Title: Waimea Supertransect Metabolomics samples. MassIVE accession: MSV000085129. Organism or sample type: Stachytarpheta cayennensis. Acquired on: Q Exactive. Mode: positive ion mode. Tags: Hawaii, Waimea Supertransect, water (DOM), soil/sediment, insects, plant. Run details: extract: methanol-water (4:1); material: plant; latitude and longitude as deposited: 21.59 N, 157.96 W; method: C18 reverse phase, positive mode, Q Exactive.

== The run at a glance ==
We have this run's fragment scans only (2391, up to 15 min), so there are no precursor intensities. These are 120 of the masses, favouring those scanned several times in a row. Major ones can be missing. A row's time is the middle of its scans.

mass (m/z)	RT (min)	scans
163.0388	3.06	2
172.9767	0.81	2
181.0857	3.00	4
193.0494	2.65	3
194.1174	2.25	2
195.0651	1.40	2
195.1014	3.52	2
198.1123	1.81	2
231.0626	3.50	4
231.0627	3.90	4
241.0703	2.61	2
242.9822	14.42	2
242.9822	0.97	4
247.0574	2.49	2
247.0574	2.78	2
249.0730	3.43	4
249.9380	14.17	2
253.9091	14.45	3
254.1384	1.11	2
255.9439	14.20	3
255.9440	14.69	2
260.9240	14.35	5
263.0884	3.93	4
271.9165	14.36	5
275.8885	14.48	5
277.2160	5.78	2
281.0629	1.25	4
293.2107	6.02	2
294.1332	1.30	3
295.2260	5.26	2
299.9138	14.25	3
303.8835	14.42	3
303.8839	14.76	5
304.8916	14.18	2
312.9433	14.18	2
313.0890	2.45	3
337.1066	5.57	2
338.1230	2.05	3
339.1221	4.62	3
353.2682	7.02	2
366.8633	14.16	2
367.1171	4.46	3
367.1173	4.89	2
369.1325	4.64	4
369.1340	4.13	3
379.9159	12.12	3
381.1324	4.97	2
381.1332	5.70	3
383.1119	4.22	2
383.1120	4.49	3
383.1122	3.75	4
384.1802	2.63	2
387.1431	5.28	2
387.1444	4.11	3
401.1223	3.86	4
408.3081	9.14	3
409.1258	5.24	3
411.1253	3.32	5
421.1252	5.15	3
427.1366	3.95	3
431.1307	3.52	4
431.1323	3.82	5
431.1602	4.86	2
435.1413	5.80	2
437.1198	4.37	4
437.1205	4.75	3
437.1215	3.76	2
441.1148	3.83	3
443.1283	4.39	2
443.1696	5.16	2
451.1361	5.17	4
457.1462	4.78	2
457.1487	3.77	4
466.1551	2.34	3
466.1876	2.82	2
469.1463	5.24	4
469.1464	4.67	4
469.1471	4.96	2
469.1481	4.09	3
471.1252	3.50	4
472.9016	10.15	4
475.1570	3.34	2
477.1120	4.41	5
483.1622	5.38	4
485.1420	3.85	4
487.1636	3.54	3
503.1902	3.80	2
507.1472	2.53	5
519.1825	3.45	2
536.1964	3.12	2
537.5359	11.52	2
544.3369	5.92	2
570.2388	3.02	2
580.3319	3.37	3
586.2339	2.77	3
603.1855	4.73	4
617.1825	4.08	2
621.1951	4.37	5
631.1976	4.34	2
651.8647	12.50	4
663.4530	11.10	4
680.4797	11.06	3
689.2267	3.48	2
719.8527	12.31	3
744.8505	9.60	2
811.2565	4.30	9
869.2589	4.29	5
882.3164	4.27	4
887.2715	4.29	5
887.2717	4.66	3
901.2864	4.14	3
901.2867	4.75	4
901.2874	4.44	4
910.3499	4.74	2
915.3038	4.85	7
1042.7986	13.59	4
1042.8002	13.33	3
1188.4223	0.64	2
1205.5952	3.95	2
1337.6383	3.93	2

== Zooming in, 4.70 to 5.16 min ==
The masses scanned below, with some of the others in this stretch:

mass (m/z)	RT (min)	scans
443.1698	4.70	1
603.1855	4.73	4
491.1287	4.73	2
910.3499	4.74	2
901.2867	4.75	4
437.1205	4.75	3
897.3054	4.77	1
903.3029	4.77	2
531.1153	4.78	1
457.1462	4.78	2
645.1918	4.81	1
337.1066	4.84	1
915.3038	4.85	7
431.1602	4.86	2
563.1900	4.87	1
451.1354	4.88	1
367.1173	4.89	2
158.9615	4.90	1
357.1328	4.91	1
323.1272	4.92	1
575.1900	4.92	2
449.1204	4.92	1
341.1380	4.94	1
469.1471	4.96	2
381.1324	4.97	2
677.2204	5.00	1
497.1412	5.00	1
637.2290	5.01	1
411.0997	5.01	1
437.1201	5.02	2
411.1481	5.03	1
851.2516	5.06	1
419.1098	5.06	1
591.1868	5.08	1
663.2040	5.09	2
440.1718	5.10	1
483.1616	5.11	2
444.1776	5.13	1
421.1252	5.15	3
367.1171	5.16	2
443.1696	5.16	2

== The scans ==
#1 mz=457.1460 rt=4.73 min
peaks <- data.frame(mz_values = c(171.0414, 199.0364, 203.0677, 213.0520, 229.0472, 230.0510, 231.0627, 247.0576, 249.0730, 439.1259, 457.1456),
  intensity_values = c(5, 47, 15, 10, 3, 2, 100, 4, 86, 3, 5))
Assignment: Likely formula C22H26O9 ([M+Na]+, ion C22H26NaO9+).
Annotated peaks:
- 171.0414 C9H8NaO2+
- 199.0364 C10H8NaO3+
- 203.0677 C10H12NaO3+
- 213.0520 C11H10NaO3+
- 231.0627 C11H12NaO4+
- 247.0576 C11H12NaO5+
- 249.0730 C11H14NaO5+
- 457.1456 precursor

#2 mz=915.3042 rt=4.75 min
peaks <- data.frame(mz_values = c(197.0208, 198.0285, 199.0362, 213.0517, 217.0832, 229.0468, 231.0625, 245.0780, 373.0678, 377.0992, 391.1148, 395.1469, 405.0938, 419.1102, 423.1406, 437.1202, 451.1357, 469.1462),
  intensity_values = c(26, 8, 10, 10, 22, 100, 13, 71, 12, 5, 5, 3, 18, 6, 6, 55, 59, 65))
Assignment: Best ion formula, uncertain: C46H52NaO18+.
Annotated peaks:
- 197.0208 C10H6NaO3+
- 199.0362 C10H8NaO3+
- 213.0517 C11H10NaO3+
- 217.0832 C11H14NaO3+
- 229.0468 C11H10NaO4+
- 231.0625 C11H12NaO4+
- 245.0780 C12H14NaO4+
- 373.0678 C20H14NaO6+
- 377.0992 C20H18NaO6+
- 391.1148 C21H20NaO6+
- 405.0938 C21H18NaO7+
- 419.1102 C22H20NaO7+
- 437.1202 C22H22NaO8+
- 451.1357 C23H24NaO8+
- 469.1462 C23H26NaO9+

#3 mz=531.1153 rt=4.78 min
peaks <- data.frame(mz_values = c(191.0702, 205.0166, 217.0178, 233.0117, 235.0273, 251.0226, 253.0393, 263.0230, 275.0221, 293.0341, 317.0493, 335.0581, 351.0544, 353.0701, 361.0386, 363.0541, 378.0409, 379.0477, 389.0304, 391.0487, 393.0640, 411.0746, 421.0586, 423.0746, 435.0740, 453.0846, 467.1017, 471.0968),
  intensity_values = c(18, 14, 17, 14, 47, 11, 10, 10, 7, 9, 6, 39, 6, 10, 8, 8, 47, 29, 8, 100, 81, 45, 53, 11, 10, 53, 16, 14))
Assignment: Ranked ion formulas (unconfirmed): C29H20N2NaO7+ 0.21.

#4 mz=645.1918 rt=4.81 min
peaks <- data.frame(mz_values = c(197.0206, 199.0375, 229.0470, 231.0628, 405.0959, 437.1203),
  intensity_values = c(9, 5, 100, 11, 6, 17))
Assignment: Best ion formula, uncertain: C33H34NaO12+. This scan alone may not settle the call.
Annotated peaks:
- 197.0206 C10H6NaO3+
- 199.0375 C10H8NaO3+
- 229.0470 C11H10NaO4+
- 231.0628 C11H12NaO4+
- 405.0959 C21H18NaO7+
- 437.1203 C22H22NaO8+

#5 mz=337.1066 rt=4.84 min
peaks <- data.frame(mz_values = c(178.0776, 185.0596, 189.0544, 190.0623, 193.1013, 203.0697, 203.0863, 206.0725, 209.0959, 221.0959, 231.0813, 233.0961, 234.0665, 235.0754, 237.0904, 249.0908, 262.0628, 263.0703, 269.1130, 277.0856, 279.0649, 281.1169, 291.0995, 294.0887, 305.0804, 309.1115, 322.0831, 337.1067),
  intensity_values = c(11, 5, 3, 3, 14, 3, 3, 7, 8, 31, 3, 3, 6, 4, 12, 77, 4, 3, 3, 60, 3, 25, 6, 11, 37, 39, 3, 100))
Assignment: Best ion formula, uncertain: C20H17O5+.
Annotated peaks:
- 178.0776 C14H10+•
- 185.0596 C12H9O2+
- 189.0544 C11H9O3+
- 193.1013 C15H13+
- 209.0959 C15H13O+
- 221.0959 C16H13O+
- 231.0813 C17H11O+
- 233.0961 C17H13O+
- 235.0754 C16H11O2+
- 237.0904 C16H13O2+
- 249.0908 C17H13O2+ loss of C3H4O3
- 277.0856 C18H13O3+ loss of C2H4O2
- 279.0649 C17H11O4+ loss of C3H6O
- 281.1169 C18H17O3+ loss of C2O2
- 294.0887 C18H14O4+•
- 305.0804 C19H13O4+ loss of CH4O
- 309.1115 C19H17O4+ loss of CO
- 337.1067 precursor

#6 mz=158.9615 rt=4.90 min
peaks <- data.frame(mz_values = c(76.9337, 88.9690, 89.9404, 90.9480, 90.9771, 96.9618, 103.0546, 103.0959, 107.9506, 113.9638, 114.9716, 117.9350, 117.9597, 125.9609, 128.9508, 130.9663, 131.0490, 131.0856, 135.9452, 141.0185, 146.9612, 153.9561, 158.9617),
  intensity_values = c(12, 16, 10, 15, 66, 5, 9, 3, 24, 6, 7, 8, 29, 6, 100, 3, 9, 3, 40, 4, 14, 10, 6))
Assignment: Likely salt cluster ion.

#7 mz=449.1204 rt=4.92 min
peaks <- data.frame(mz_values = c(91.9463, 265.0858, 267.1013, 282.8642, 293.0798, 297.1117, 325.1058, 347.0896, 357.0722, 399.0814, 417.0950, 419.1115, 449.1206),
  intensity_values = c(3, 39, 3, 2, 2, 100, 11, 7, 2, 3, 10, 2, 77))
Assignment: Best ion formula, uncertain: C23H22NaO8+.
Candidates for C23H22O8 [M+Na]+, with the chance of each:
- COc1ccc(C=C2Oc3c(cc(COC(C)=O)c(OC(C)=O)c3C)C2=O)cc1OC: 0.13
- other: 0.87
Annotated peaks:
- 265.0858 C17H13O3+
- 297.1117 C18H17O4+
- 325.1058 C17H18NaO5+
- 347.0896 C19H16NaO5+
- 417.0950 C22H18NaO7+ loss of CH4O
- 449.1206 precursor

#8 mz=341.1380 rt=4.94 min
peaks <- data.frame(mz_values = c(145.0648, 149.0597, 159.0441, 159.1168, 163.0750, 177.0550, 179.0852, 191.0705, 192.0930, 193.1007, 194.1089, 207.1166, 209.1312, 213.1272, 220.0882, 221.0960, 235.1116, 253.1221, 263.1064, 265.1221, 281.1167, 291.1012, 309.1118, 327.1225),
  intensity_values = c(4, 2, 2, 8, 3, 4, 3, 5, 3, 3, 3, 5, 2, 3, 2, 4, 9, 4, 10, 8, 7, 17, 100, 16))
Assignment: The ion is C20H21O5+.
Annotated peaks:
- 159.1168 C12H15+
- 177.0550 C10H9O3+
- 191.0705 C11H11O3+
- 207.1166 C16H15+
- 235.1116 C17H15O+
- 263.1064 C18H15O2+ loss of C2H6O3
- 265.1221 C18H17O2+ loss of C2H4O3
- 281.1167 C18H17O3+ loss of C2H4O2
- 291.1012 C19H15O3+
- 309.1118 C19H17O4+ loss of CH4O
- 327.1225 C19H19O5+ loss of CH2

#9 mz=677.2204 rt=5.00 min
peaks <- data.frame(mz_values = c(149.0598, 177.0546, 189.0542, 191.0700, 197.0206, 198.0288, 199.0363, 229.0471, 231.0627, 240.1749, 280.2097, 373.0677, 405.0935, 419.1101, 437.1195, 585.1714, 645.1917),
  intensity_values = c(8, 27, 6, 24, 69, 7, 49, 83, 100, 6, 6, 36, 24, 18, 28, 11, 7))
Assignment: Likely formula C34H38O13 ([M+Na]+, ion C34H38NaO13+). This scan alone may not settle the call.
Annotated peaks:
- 149.0598 C9H9O2+
- 177.0546 C10H9O3+
- 189.0542 C11H9O3+
- 191.0700 C11H11O3+
- 197.0206 C10H6NaO3+
- 199.0363 C10H8NaO3+
- 229.0471 C11H10NaO4+
- 231.0627 C11H12NaO4+
- 373.0677 C20H14NaO6+
- 419.1101 C22H20NaO7+

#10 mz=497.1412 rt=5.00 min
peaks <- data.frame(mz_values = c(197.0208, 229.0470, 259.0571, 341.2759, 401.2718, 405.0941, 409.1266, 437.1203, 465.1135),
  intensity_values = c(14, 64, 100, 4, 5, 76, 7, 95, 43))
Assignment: Best ion formula, uncertain: C24H26NaO10+. Another ion of the same compound would help confirm this.
Annotated peaks:
- 197.0208 C10H6NaO3+
- 229.0470 C11H10NaO4+
- 259.0571 C12H12NaO5+
- 405.0941 C21H18NaO7+ loss of C3H8O3
- 409.1266 C21H22NaO7+ loss of C3H4O3
- 437.1203 C22H22NaO8+ loss of C2H4O2

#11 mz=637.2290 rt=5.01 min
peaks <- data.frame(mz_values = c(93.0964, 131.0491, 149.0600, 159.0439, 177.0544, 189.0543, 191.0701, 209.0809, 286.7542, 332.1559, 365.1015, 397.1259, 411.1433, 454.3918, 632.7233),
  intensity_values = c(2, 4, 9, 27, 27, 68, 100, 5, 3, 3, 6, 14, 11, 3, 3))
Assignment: Ranked ion formulas (unconfirmed): C34H37O12+ 0.24.

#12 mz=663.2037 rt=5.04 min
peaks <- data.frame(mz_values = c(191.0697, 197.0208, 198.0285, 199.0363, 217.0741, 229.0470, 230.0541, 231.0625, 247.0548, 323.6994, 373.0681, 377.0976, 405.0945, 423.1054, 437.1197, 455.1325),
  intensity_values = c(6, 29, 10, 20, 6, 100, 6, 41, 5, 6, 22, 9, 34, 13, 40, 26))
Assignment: Likely formula C33H36O13 ([M+Na]+, ion C33H36NaO13+).
Annotated peaks:
- 191.0697 C11H11O3+
- 197.0208 C10H6NaO3+
- 198.0285 C10H7NaO3+•
- 199.0363 C10H8NaO3+
- 229.0470 C11H10NaO4+
- 231.0625 C11H12NaO4+
- 373.0681 C20H14NaO6+
- 405.0945 C21H18NaO7+
- 423.1054 C21H20NaO8+
- 455.1325 C22H24NaO9+

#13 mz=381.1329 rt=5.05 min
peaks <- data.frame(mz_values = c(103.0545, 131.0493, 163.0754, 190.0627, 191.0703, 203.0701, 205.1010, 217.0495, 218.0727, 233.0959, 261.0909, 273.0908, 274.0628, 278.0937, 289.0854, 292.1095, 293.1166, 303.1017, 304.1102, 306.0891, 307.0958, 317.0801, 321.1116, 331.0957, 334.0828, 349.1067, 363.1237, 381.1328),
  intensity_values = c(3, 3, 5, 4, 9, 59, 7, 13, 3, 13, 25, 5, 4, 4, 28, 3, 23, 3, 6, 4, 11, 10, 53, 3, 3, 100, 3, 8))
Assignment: The ion is C22H21O6+.
Annotated peaks:
- 163.0754 C10H11O2+
- 191.0703 C11H11O3+
- 203.0701 C12H11O3+
- 205.1010 C16H13+
- 217.0495 C12H9O4+
- 233.0959 C17H13O+
- 261.0909 C18H13O2+
- 273.0908 C19H13O2+
- 289.0854 C19H13O3+ loss of C3H8O3
- 293.1166 C19H17O3+ loss of C3H4O3
- 321.1116 C20H17O4+ loss of C2H4O2
- 349.1067 C21H17O5+ loss of CH4O
- 381.1328 precursor

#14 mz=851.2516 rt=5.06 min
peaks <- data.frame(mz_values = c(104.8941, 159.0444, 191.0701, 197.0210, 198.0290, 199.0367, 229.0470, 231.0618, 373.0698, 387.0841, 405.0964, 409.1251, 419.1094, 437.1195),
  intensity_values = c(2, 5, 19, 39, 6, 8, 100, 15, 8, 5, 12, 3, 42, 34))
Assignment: The ion is C44H44NaO16+. Likely class: Tetralins.
Annotated peaks:
- 159.0444 C10H7O2+
- 191.0701 C11H11O3+
- 197.0210 C10H6NaO3+
- 199.0367 C10H8NaO3+
- 229.0470 C11H10NaO4+
- 373.0698 C20H14NaO6+
- 387.0841 C21H16NaO6+
- 405.0964 C23H17O7+
- 419.1094 C22H20NaO7+

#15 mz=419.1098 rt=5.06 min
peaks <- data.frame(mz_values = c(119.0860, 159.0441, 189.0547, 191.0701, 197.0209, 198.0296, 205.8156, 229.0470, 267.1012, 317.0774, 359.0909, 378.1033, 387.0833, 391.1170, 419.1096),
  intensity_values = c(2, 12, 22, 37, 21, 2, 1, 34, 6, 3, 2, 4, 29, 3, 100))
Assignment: Best ion formula, uncertain: C22H20NaO7+.
Candidates for C22H20O7 [M+Na]+, with the chance of each:
- Preussomerin YT2, COC1CCC23Oc4cccc5c4C(Oc4ccc(O)c1c42)(O3)C(OC)CC5=O: 0.26
- other: 0.74
Annotated peaks:
- 119.0860 C9H11+
- 159.0441 C10H7O2+
- 189.0547 C11H9O3+
- 191.0701 C11H11O3+
- 197.0209 C10H6NaO3+
- 229.0470 C11H10NaO4+
- 267.1012 C17H15O3+
- 359.0909 C22H15O5+
- 387.0833 C21H16NaO6+ loss of CH4O
- 419.1096 precursor

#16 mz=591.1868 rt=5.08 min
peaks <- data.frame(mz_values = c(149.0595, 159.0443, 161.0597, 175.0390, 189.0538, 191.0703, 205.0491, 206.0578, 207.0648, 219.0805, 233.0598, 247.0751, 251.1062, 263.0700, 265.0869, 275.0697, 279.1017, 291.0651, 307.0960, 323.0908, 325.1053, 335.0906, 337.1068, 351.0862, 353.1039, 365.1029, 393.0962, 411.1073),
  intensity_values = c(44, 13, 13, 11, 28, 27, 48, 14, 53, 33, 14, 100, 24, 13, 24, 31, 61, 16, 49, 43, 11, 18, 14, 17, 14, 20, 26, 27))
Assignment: Ranked ion formulas (unconfirmed): C33H27N4O7+ 0.10.

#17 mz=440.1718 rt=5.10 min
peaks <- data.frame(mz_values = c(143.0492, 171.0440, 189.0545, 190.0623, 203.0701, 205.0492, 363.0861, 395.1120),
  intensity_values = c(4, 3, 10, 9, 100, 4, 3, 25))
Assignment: Best ion formula, uncertain: C24H26NO7+. Another ion of the same compound would help confirm this.
Annotated peaks:
- 143.0492 C10H7O+
- 189.0545 C11H9O3+
- 203.0701 C12H11O3+
- 205.0492 C11H9O4+
- 395.1120 C22H19O7+ loss of C2H7N

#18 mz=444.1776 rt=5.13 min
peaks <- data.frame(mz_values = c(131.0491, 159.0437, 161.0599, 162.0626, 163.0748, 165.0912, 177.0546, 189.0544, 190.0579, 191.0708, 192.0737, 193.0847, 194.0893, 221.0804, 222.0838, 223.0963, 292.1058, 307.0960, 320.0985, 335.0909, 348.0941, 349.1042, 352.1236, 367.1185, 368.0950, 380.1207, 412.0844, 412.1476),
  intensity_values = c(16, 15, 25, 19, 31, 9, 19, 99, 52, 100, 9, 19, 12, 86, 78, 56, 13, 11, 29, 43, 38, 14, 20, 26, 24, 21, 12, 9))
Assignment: Small ions: 165.0912 C10H13O2+.

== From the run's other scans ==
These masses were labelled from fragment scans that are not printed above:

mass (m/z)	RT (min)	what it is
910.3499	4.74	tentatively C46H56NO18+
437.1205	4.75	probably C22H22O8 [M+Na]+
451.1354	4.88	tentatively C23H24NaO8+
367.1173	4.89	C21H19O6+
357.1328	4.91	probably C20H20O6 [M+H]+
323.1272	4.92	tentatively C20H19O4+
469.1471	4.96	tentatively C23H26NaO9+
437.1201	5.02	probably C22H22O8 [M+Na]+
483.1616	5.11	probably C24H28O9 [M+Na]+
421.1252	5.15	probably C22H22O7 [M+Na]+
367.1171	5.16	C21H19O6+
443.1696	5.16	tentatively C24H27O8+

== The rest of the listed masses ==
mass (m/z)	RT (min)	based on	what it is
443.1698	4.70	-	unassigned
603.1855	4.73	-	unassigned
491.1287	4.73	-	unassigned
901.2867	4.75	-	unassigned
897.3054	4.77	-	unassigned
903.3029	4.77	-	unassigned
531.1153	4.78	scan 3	unassigned
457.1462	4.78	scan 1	probably C22H26O9 [M+Na]+
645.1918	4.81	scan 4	tentatively C33H34NaO12+
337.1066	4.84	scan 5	tentatively C20H17O5+
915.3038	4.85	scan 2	tentatively C46H52NaO18+
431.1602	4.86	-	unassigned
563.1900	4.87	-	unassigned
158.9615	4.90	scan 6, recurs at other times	probably a salt cluster ion (perhaps background, or a peak's tail)
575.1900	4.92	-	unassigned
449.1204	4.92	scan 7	tentatively C23H22NaO8+
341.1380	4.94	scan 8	C20H21O5+
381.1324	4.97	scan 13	C22H21O6+
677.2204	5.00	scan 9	probably C34H38O13 [M+Na]+
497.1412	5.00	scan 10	tentatively C24H26NaO10+
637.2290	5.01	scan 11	unassigned
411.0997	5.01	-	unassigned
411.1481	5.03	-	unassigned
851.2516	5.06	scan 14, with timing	probably [2M+Na]+ of the molecule that gives 437.1201 (C22H22O8)
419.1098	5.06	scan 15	tentatively C22H20NaO7+
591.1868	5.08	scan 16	unassigned
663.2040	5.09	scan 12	probably C33H36O13 [M+Na]+
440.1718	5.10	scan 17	tentatively C24H26NO7+
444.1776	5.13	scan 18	unassigned

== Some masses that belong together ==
- At 5.02 min, 2 masses probably come from one molecule, C22H22O8: 437.1201 [M+Na]+ and 851.2516 [2M+Na]+.